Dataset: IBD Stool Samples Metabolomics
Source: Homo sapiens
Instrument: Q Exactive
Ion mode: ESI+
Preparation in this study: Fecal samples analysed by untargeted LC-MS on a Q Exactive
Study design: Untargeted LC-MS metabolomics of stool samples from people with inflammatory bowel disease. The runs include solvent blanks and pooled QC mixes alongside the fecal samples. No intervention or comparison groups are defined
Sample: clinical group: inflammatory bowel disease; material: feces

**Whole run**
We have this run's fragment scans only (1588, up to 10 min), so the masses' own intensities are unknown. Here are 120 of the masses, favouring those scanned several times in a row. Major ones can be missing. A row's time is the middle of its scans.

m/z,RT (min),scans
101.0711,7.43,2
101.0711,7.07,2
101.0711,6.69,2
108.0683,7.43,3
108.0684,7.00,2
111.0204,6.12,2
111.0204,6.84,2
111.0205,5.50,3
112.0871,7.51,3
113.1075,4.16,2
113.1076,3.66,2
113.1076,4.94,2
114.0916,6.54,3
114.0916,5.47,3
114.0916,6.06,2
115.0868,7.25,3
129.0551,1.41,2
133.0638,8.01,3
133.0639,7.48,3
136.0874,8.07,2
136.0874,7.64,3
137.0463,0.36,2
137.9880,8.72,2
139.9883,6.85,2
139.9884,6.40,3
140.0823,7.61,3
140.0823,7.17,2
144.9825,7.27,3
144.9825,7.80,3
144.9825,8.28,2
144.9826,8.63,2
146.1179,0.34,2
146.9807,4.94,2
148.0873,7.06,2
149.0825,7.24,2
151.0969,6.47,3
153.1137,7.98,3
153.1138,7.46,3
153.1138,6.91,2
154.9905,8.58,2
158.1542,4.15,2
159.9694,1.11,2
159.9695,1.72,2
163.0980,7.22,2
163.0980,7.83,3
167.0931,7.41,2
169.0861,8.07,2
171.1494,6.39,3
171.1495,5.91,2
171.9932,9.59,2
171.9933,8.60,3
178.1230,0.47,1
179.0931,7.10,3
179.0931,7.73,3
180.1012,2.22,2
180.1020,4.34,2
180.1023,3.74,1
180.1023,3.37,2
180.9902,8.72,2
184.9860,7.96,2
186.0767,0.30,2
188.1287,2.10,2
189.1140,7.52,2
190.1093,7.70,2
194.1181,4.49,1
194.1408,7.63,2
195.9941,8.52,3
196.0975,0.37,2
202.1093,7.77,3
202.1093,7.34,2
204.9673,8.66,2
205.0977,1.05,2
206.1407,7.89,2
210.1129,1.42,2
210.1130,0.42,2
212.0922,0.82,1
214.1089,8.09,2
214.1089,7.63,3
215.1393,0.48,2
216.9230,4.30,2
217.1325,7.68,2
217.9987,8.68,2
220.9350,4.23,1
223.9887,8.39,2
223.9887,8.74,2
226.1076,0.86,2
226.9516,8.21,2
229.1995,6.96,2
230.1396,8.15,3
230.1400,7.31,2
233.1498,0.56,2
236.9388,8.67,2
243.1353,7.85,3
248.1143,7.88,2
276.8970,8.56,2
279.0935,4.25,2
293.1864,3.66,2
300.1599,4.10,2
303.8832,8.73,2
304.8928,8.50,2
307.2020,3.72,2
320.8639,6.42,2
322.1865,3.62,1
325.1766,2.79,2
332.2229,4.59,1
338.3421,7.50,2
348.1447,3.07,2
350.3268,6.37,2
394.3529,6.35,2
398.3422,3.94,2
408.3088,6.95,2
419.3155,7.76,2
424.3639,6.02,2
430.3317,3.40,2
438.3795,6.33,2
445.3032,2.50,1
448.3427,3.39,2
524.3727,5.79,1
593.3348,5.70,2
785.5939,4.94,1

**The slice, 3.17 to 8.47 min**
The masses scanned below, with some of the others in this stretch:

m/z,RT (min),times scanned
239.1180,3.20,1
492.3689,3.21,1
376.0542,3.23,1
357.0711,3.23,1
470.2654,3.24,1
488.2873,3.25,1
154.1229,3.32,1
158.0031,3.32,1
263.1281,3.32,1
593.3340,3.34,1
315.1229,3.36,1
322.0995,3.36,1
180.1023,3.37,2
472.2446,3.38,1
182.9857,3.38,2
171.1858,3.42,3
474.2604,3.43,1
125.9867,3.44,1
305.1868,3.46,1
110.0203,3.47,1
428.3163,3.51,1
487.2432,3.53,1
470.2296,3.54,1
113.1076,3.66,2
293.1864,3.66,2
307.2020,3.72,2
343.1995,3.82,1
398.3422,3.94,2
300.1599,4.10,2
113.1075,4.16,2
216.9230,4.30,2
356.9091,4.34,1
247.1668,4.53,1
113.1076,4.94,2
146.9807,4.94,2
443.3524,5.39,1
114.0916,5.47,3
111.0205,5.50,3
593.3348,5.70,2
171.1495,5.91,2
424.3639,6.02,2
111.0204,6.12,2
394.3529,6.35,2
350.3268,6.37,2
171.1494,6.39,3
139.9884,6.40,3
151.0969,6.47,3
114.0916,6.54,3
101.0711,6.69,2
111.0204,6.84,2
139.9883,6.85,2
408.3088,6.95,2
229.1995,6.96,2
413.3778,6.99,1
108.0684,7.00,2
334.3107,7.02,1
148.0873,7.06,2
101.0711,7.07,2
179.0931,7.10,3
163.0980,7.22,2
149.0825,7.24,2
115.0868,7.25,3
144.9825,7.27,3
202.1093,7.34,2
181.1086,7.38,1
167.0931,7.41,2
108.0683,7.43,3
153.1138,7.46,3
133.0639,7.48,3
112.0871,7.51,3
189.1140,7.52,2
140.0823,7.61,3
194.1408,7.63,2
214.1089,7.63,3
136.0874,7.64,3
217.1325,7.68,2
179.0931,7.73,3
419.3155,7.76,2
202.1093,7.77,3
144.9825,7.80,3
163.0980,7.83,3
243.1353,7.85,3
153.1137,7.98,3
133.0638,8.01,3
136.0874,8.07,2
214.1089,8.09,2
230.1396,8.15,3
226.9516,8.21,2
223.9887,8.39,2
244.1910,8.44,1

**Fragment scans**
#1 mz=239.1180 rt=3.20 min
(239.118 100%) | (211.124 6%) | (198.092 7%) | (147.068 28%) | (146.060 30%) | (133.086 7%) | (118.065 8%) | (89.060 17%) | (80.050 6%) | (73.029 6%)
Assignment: Probably not a sample metabolite as such: calcium adduct ion, CaC9H19N4O+. (p = 0.51)

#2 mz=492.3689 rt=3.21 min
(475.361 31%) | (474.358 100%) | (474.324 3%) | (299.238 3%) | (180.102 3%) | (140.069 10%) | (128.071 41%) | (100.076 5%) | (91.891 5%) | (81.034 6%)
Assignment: Ion C29H50NO5+, likely [M+H]+ of C29H49NO5; structure open. (p = 0.88). Likely class: Steroids and steroid derivatives.
Peak assignments: m/z 81.034 C5H5O+ | m/z 100.076 C5H10NO+ | m/z 128.071 C6H10NO2+ | m/z 474.358 C29H48NO4+ (H2O lost)

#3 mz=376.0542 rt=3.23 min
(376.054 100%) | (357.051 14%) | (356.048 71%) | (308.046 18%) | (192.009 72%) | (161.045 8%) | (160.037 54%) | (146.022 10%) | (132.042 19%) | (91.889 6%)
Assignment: [M+Na]+ of C15H13F2N3O3S, probably 4'-O-Demethyl pantoprazole sulfide, COc1c(CSc2nc3ccc(OC(F)F)cc3[nH]2)[nH]ccc1=O. (p = 0.74).
Peak assignments: m/z 132.042 C6H7NNaO+ | m/z 146.022 C6H5NNaO2+ | m/z 160.037 C7H7NNaO2+ | m/z 161.045 C7H8NNaO2+• | m/z 308.046 C14H11N3NaO2S+ (CH2F2O lost) | m/z 356.048 C15H12FN3NaO3S+ (HF lost) | m/z 376.054 precursor
Possible structures for C15H13F2N3O3S [M+Na]+ (probability): 4'-O-Demethyl pantoprazole sulfide, COc1c(CSc2nc3ccc(OC(F)F)cc3[nH]2)[nH]ccc1=O 74% | COc1c[nH]c(CSc2nc3ccc(OC(F)F)cc3[nH]2)cc1=O (in silico) 3% | something else 23%

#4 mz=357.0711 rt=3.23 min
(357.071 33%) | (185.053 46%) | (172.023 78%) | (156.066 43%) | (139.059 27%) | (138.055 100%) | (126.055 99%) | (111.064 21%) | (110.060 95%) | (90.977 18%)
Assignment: Ranked ion formulas (unconfirmed): C18H14FN2O3S+ 0.55. The first would be C18H13FN2O3S as [M+H]+. Under C18H14FN2O3S+: assigned ions: 172.023 C7H7FNOS+, 138.055 C7H8NO2+, 126.055 C6H8NO2+, 110.060 C6H8NO+.

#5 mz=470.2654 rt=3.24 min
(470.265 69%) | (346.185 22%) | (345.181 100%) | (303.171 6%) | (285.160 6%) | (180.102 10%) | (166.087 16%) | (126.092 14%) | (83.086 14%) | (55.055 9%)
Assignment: Ion formula probably C26H36N3O5+. May be an in-source fragment. (p = 0.85).
Peak assignments: m/z 55.055 C4H7+ | m/z 83.086 C6H11+ | m/z 126.092 C7H12NO+ | m/z 166.087 C9H12NO2+ | m/z 180.102 C10H14NO2+ | m/z 285.160 C17H21N2O2+ | m/z 303.171 C17H23N2O3+ | m/z 345.181 C19H25N2O4+ | m/z 470.265 precursor

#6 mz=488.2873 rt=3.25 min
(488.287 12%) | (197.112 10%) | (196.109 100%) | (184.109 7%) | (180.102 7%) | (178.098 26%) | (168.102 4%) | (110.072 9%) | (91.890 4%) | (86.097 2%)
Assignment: Ranked ion formulas (unconfirmed): C25H38N5O5+ 0.20. Small ions: 110.072 C5H8N3+.

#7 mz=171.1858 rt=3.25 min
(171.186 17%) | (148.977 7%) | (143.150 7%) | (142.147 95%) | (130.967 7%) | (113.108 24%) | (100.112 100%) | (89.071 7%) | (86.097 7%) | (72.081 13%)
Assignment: Ion C10H23N2+, likely [M+H]+ of C10H22N2; structure open. (p = 0.89).
Peak assignments: m/z 72.081 C4H10N+ (C6H13N lost) | m/z 86.097 C5H12N+ (C5H11N lost) | m/z 100.112 C6H14N+ (C4H9N lost) | m/z 113.108 C6H13N2+ (C4H10 lost) | m/z 171.186 precursor
Possible structures for C10H22N2 [M+H]+ (probability): N,N,N',N'-tetraethylethene-1,2-diamine, CCN(C=CN(CC)CC)CC 17% | something else 83%

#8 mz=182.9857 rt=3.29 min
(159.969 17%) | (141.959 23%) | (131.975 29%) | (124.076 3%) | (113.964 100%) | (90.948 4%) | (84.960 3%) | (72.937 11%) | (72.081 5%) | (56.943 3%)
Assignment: Reads as inorganic or metal-containing ion. (p = 0.80)

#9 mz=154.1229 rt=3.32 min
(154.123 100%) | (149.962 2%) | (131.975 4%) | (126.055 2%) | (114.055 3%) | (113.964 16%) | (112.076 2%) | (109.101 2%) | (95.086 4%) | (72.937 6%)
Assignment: Ion formula probably C9H16NO+.

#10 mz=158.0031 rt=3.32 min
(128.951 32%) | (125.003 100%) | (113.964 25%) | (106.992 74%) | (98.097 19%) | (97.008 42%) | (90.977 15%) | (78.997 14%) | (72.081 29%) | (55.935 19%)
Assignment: Unassigned.

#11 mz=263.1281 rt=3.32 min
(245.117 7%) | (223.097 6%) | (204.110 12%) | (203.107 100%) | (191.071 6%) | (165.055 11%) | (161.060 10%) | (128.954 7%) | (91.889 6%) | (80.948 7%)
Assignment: Ion C15H19O4+, likely [M+H]+ of C15H18O4; structure open. (p = 0.76).
Peak assignments: m/z 161.060 C10H9O2+ | m/z 165.055 C9H9O3+ (C6H10O lost) | m/z 191.071 C11H11O3+ (C4H8O lost) | m/z 203.107 C13H15O2+ (C2H4O2 lost) | m/z 223.097 C12H15O4+ (C3H4 lost) | m/z 245.117 C15H17O3+ (H2O lost)

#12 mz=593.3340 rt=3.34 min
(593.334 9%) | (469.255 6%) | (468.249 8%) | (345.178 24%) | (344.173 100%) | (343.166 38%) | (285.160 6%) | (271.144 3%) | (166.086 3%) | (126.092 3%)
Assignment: Ion C33H45N4O6+, likely [M+H]+ of C33H44N4O6; structure open. (p = 0.73).
Peak assignments: m/z 285.160 C17H21N2O2+ | m/z 343.166 C19H23N2O4+ | m/z 344.173 C19H24N2O4+• | m/z 468.249 C26H34N3O5+ | m/z 593.334 precursor
Possible structures for C33H44N4O6 [M+H]+ (probability): CCC1=C(C)C(Cc2[nH]c(C=C3N=C(CC4NC(=O)C(C)C4CC)C(C)=C3CCC(=O)O)c(CCC(=O)O)c2C)NC1=O (in silico) 16% | something else 84%

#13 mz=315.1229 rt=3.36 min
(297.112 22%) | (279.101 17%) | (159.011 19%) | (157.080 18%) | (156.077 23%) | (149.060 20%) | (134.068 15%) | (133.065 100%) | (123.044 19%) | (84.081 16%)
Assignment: Precursor loses H2O to 297.112, 2 H2O to 279.101. Small ions: 156.077 C6H10N3O2+, 123.044 C7H7O2+, 84.081 C5H10N+.

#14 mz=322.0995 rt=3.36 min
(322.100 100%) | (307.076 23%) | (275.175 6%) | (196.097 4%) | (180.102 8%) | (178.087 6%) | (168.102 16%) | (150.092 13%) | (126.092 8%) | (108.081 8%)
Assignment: Ranked ion formulas (unconfirmed): C19H17NO2P+ 0.78; C15H14F2N3O3+ 0.11. Small ions: 126.092 C7H12NO+, 108.081 C7H10N+.

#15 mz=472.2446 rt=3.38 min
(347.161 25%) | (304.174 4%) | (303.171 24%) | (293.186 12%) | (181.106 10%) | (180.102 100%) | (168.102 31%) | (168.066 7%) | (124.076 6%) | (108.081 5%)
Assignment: Ion formula probably C25H34N3O6+. (p = 0.60).
Peak assignments: m/z 108.081 C7H10N+ | m/z 124.076 C7H10NO+ | m/z 168.066 C8H10NO3+ | m/z 168.102 C9H14NO2+ | m/z 180.102 C10H14NO2+ | m/z 293.186 C16H25N2O3+ | m/z 303.171 C17H23N2O3+ | m/z 347.161 C18H23N2O5+

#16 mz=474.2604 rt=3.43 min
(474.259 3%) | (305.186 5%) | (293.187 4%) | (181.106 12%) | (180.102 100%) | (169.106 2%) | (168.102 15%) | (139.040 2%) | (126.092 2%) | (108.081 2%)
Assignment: Ranked ion formulas (unconfirmed): C25H36N3O6+ 0.61. The first would be C25H35N3O6 as [M+H]+. Under C25H36N3O6+: fragments: 305.186 C17H25N2O3+, 293.187 C16H25N2O3+, 180.102 C10H14NO2+, 168.102 C9H14NO2+.

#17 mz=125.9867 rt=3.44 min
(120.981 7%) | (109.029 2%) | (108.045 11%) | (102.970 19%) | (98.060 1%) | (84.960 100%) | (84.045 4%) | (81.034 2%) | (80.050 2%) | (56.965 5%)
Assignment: Probably not a sample metabolite as such: calcium adduct ion, CaC3H4NO2+. (p = 0.65)

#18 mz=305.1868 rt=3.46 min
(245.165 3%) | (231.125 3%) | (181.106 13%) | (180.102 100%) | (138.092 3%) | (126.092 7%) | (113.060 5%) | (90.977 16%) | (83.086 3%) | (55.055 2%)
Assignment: Ranked ion formulas (unconfirmed): C17H25N2O3+ 0.29. Small ions: 126.092 C7H12NO+.

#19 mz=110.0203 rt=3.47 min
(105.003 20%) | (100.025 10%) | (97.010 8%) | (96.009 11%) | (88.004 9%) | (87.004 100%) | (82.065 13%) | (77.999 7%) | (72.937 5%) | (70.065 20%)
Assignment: Reads as inorganic or metal-containing ion. (p = 0.91)

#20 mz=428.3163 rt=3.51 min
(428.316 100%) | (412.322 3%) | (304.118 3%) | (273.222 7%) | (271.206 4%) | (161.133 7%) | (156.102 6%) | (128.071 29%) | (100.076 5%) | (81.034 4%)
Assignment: Ion formula probably C27H42NO3+. (p = 0.65).
Peak assignments: m/z 81.034 C5H5O+ | m/z 100.076 C5H10NO+ | m/z 128.071 C6H10NO2+ | m/z 156.102 C8H14NO2+ | m/z 161.133 C12H17+ | m/z 271.206 C19H27O+ | m/z 273.222 C19H29O+ | m/z 428.316 precursor

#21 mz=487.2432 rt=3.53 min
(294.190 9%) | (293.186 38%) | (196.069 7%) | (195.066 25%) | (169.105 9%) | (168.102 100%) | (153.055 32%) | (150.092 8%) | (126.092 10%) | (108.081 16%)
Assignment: Small ions: 153.055 C8H9O3+, 150.092 C9H12NO+, 126.092 C7H12NO+, 108.081 C7H10N+.

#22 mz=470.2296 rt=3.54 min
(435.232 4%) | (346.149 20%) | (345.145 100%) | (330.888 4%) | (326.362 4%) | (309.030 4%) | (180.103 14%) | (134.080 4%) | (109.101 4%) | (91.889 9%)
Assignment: Ion C25H32N3O6+, likely [M+H]+ of C25H31N3O6; structure open. This ion alone may not settle the call. (p = 0.73).
Peak assignments: m/z 180.103 C10H14NO2+ | m/z 345.145 C18H21N2O5+

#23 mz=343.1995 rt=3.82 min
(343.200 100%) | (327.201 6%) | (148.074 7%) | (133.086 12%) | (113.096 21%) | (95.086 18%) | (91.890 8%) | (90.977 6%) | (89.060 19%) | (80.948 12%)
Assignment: Ion formula probably C18H28N2NaO3+. (p = 0.55).
Peak assignments: m/z 95.086 C7H11+ | m/z 113.096 C7H13O+ | m/z 148.074 C7H11NNaO+ | m/z 343.200 precursor

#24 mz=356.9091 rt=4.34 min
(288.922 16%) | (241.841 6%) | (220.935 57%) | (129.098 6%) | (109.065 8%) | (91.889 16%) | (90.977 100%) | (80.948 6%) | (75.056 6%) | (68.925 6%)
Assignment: Small ions: 109.065 C7H9O+, 75.056 C2H7N2O+.

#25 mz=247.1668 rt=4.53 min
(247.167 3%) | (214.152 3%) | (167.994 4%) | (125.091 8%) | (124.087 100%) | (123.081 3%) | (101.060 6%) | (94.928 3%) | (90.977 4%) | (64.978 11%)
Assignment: Possibly a dimer of the ion at 124.087. Small ions: 124.087 C6H10N3+, 101.060 C5H9O2+.

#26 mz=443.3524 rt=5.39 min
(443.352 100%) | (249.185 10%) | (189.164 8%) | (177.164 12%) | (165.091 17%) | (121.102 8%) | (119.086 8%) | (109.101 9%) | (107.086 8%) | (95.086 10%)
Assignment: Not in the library, but it fragments like Soyaspongenol C (CC1(C)C=CC2(C)CCC3(C)C(=CCC4C5(C)CCC(O)C(C)(CO)C5CCC43C)C2C1) offset by +1.9793 = +O -CH2. So [M+H]+ of C29H46O3. The formula is firmer than the structure.
Peak assignments: m/z 95.086 C7H11+ | m/z 107.086 C8H11+ | m/z 109.101 C8H13+ | m/z 119.086 C9H11+ | m/z 121.102 C9H13+ | m/z 177.164 C13H21+ | m/z 189.164 C14H21+ | m/z 249.185 C16H25O2+ | m/z 443.352 precursor

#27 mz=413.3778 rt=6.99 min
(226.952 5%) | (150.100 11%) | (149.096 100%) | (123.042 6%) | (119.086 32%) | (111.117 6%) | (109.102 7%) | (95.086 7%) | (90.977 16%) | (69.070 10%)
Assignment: Ion C29H49O+, likely [M+H]+ of C29H48O; structure open. (p = 0.73). Likely class: Prenol lipids.
Peak assignments: m/z 69.070 C5H9+ | m/z 95.086 C7H11+ | m/z 109.102 C8H13+ | m/z 111.117 C8H15+ | m/z 119.086 C9H11+ | m/z 149.096 C10H13O+
Possible structures for C29H48O [M+H]+ (probability): CC(C)=CCCC(C)CCCC(C)CCCC1(C)CCc2c(C)cc(C)c(C)c2O1 (in silico) 10% | something else 90%

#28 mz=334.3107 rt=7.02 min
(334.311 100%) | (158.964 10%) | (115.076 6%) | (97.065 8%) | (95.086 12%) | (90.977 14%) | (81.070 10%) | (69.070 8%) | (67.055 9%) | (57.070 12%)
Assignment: Ion formula C22H40NO+; adduct and structure open. (p = 1.00).
Peak assignments: m/z 57.070 C4H9+ | m/z 67.055 C5H7+ | m/z 69.070 C5H9+ | m/z 81.070 C6H9+ | m/z 95.086 C7H11+ | m/z 97.065 C6H9O+ | m/z 334.311 precursor

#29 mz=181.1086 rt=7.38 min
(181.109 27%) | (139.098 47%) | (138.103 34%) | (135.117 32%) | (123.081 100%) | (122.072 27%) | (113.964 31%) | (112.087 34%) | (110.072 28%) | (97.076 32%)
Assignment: Ion C8H13N4O+, likely [M+H]+ of C8H12N4O; structure open. (p = 0.76).
Peak assignments: m/z 97.076 C5H9N2+ (C3H4N2O lost) | m/z 110.072 C5H8N3+ (C3H5NO lost) | m/z 112.087 C5H10N3+ (C3H3NO lost) | m/z 122.072 C6H8N3+ (C2H5NO lost) | m/z 138.103 C7H12N3+ (HNCO lost) | m/z 139.098 C6H11N4+ (C2H2O lost) | m/z 181.109 precursor

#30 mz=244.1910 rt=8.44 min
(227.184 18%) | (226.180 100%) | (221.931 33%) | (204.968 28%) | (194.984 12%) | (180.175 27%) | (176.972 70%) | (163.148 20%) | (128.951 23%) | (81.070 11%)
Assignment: Ion formula C13H26NO3+; adduct and structure open. Much of the strong signal is not assigned to this ion.

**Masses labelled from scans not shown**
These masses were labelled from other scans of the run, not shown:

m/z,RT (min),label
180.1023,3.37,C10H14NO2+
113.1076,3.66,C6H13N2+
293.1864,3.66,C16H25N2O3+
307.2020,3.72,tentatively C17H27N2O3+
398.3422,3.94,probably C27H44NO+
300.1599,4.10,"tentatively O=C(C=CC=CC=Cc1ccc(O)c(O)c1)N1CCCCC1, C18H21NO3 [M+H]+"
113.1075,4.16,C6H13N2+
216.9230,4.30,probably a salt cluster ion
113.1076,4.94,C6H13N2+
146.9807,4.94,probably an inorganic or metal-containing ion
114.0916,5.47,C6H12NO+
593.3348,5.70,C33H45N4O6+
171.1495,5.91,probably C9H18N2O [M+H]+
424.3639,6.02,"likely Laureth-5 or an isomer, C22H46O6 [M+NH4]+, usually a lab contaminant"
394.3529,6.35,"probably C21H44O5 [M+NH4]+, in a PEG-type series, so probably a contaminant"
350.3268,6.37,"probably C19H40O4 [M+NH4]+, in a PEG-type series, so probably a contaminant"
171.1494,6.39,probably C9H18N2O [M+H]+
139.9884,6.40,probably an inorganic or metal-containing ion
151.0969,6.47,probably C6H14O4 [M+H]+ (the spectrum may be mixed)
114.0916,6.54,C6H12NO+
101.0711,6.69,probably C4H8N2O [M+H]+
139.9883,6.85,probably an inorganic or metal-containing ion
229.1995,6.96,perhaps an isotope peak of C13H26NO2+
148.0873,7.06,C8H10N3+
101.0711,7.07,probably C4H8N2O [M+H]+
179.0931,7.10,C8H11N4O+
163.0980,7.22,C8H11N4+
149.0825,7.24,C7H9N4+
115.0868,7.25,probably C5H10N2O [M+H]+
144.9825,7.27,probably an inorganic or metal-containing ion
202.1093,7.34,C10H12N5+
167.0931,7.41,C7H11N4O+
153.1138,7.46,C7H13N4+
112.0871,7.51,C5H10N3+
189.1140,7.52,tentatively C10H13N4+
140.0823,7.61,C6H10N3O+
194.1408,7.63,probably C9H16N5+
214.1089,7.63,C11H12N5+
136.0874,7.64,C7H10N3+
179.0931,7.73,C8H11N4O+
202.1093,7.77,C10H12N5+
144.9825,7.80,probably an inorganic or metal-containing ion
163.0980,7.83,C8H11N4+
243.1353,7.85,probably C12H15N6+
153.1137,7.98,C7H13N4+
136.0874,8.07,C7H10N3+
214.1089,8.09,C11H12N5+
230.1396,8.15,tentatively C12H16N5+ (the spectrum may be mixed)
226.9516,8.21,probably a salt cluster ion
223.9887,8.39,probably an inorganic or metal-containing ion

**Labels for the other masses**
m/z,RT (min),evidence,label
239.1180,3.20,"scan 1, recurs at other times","probably a calcium adduct ion (perhaps background, or a peak's tail)"
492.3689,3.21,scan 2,probably C29H49NO5 [M+H]+
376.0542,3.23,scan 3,"likely 4'-O-Demethyl pantoprazole sulfide, C15H13F2N3O3S [M+Na]+"
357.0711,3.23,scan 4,no label
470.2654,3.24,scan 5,tentatively C26H36N3O5+
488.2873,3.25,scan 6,no label
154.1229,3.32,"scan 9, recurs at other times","tentatively C9H16NO+ (perhaps background, or a peak's tail)"
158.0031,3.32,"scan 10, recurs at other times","no label (perhaps background, or a peak's tail)"
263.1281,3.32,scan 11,probably C15H18O4 [M+H]+
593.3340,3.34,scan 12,probably C33H44N4O6 [M+H]+
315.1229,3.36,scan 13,no label
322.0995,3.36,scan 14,no label
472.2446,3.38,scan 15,tentatively C25H34N3O6+
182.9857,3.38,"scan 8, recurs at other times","probably an inorganic or metal-containing ion (perhaps background, or a peak's tail)"
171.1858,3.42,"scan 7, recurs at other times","probably C10H22N2 [M+H]+ (perhaps background, or a peak's tail)"
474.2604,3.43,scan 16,no label
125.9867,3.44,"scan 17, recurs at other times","probably a calcium adduct ion (perhaps background, or a peak's tail)"
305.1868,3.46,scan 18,no label
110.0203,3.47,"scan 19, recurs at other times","probably an inorganic or metal-containing ion (perhaps background, or a peak's tail)"
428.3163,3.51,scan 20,tentatively C27H42NO3+
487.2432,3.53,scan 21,no label
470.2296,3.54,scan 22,probably C25H31N3O6 [M+H]+
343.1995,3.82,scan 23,tentatively C18H28N2NaO3+
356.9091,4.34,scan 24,no label
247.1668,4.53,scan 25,no label
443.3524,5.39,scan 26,probably C29H46O3 [M+H]+
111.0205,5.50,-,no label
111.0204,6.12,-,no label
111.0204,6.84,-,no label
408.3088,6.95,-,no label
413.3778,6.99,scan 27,probably C29H48O [M+H]+
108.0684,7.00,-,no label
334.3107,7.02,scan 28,C22H40NO+
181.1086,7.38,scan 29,probably C8H12N4O [M+H]+
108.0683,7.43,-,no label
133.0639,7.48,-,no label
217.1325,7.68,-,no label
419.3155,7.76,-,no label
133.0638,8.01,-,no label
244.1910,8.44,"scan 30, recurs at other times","probably C13H26NO3+ (the spectrum may be mixed) (perhaps background, or a peak's tail)"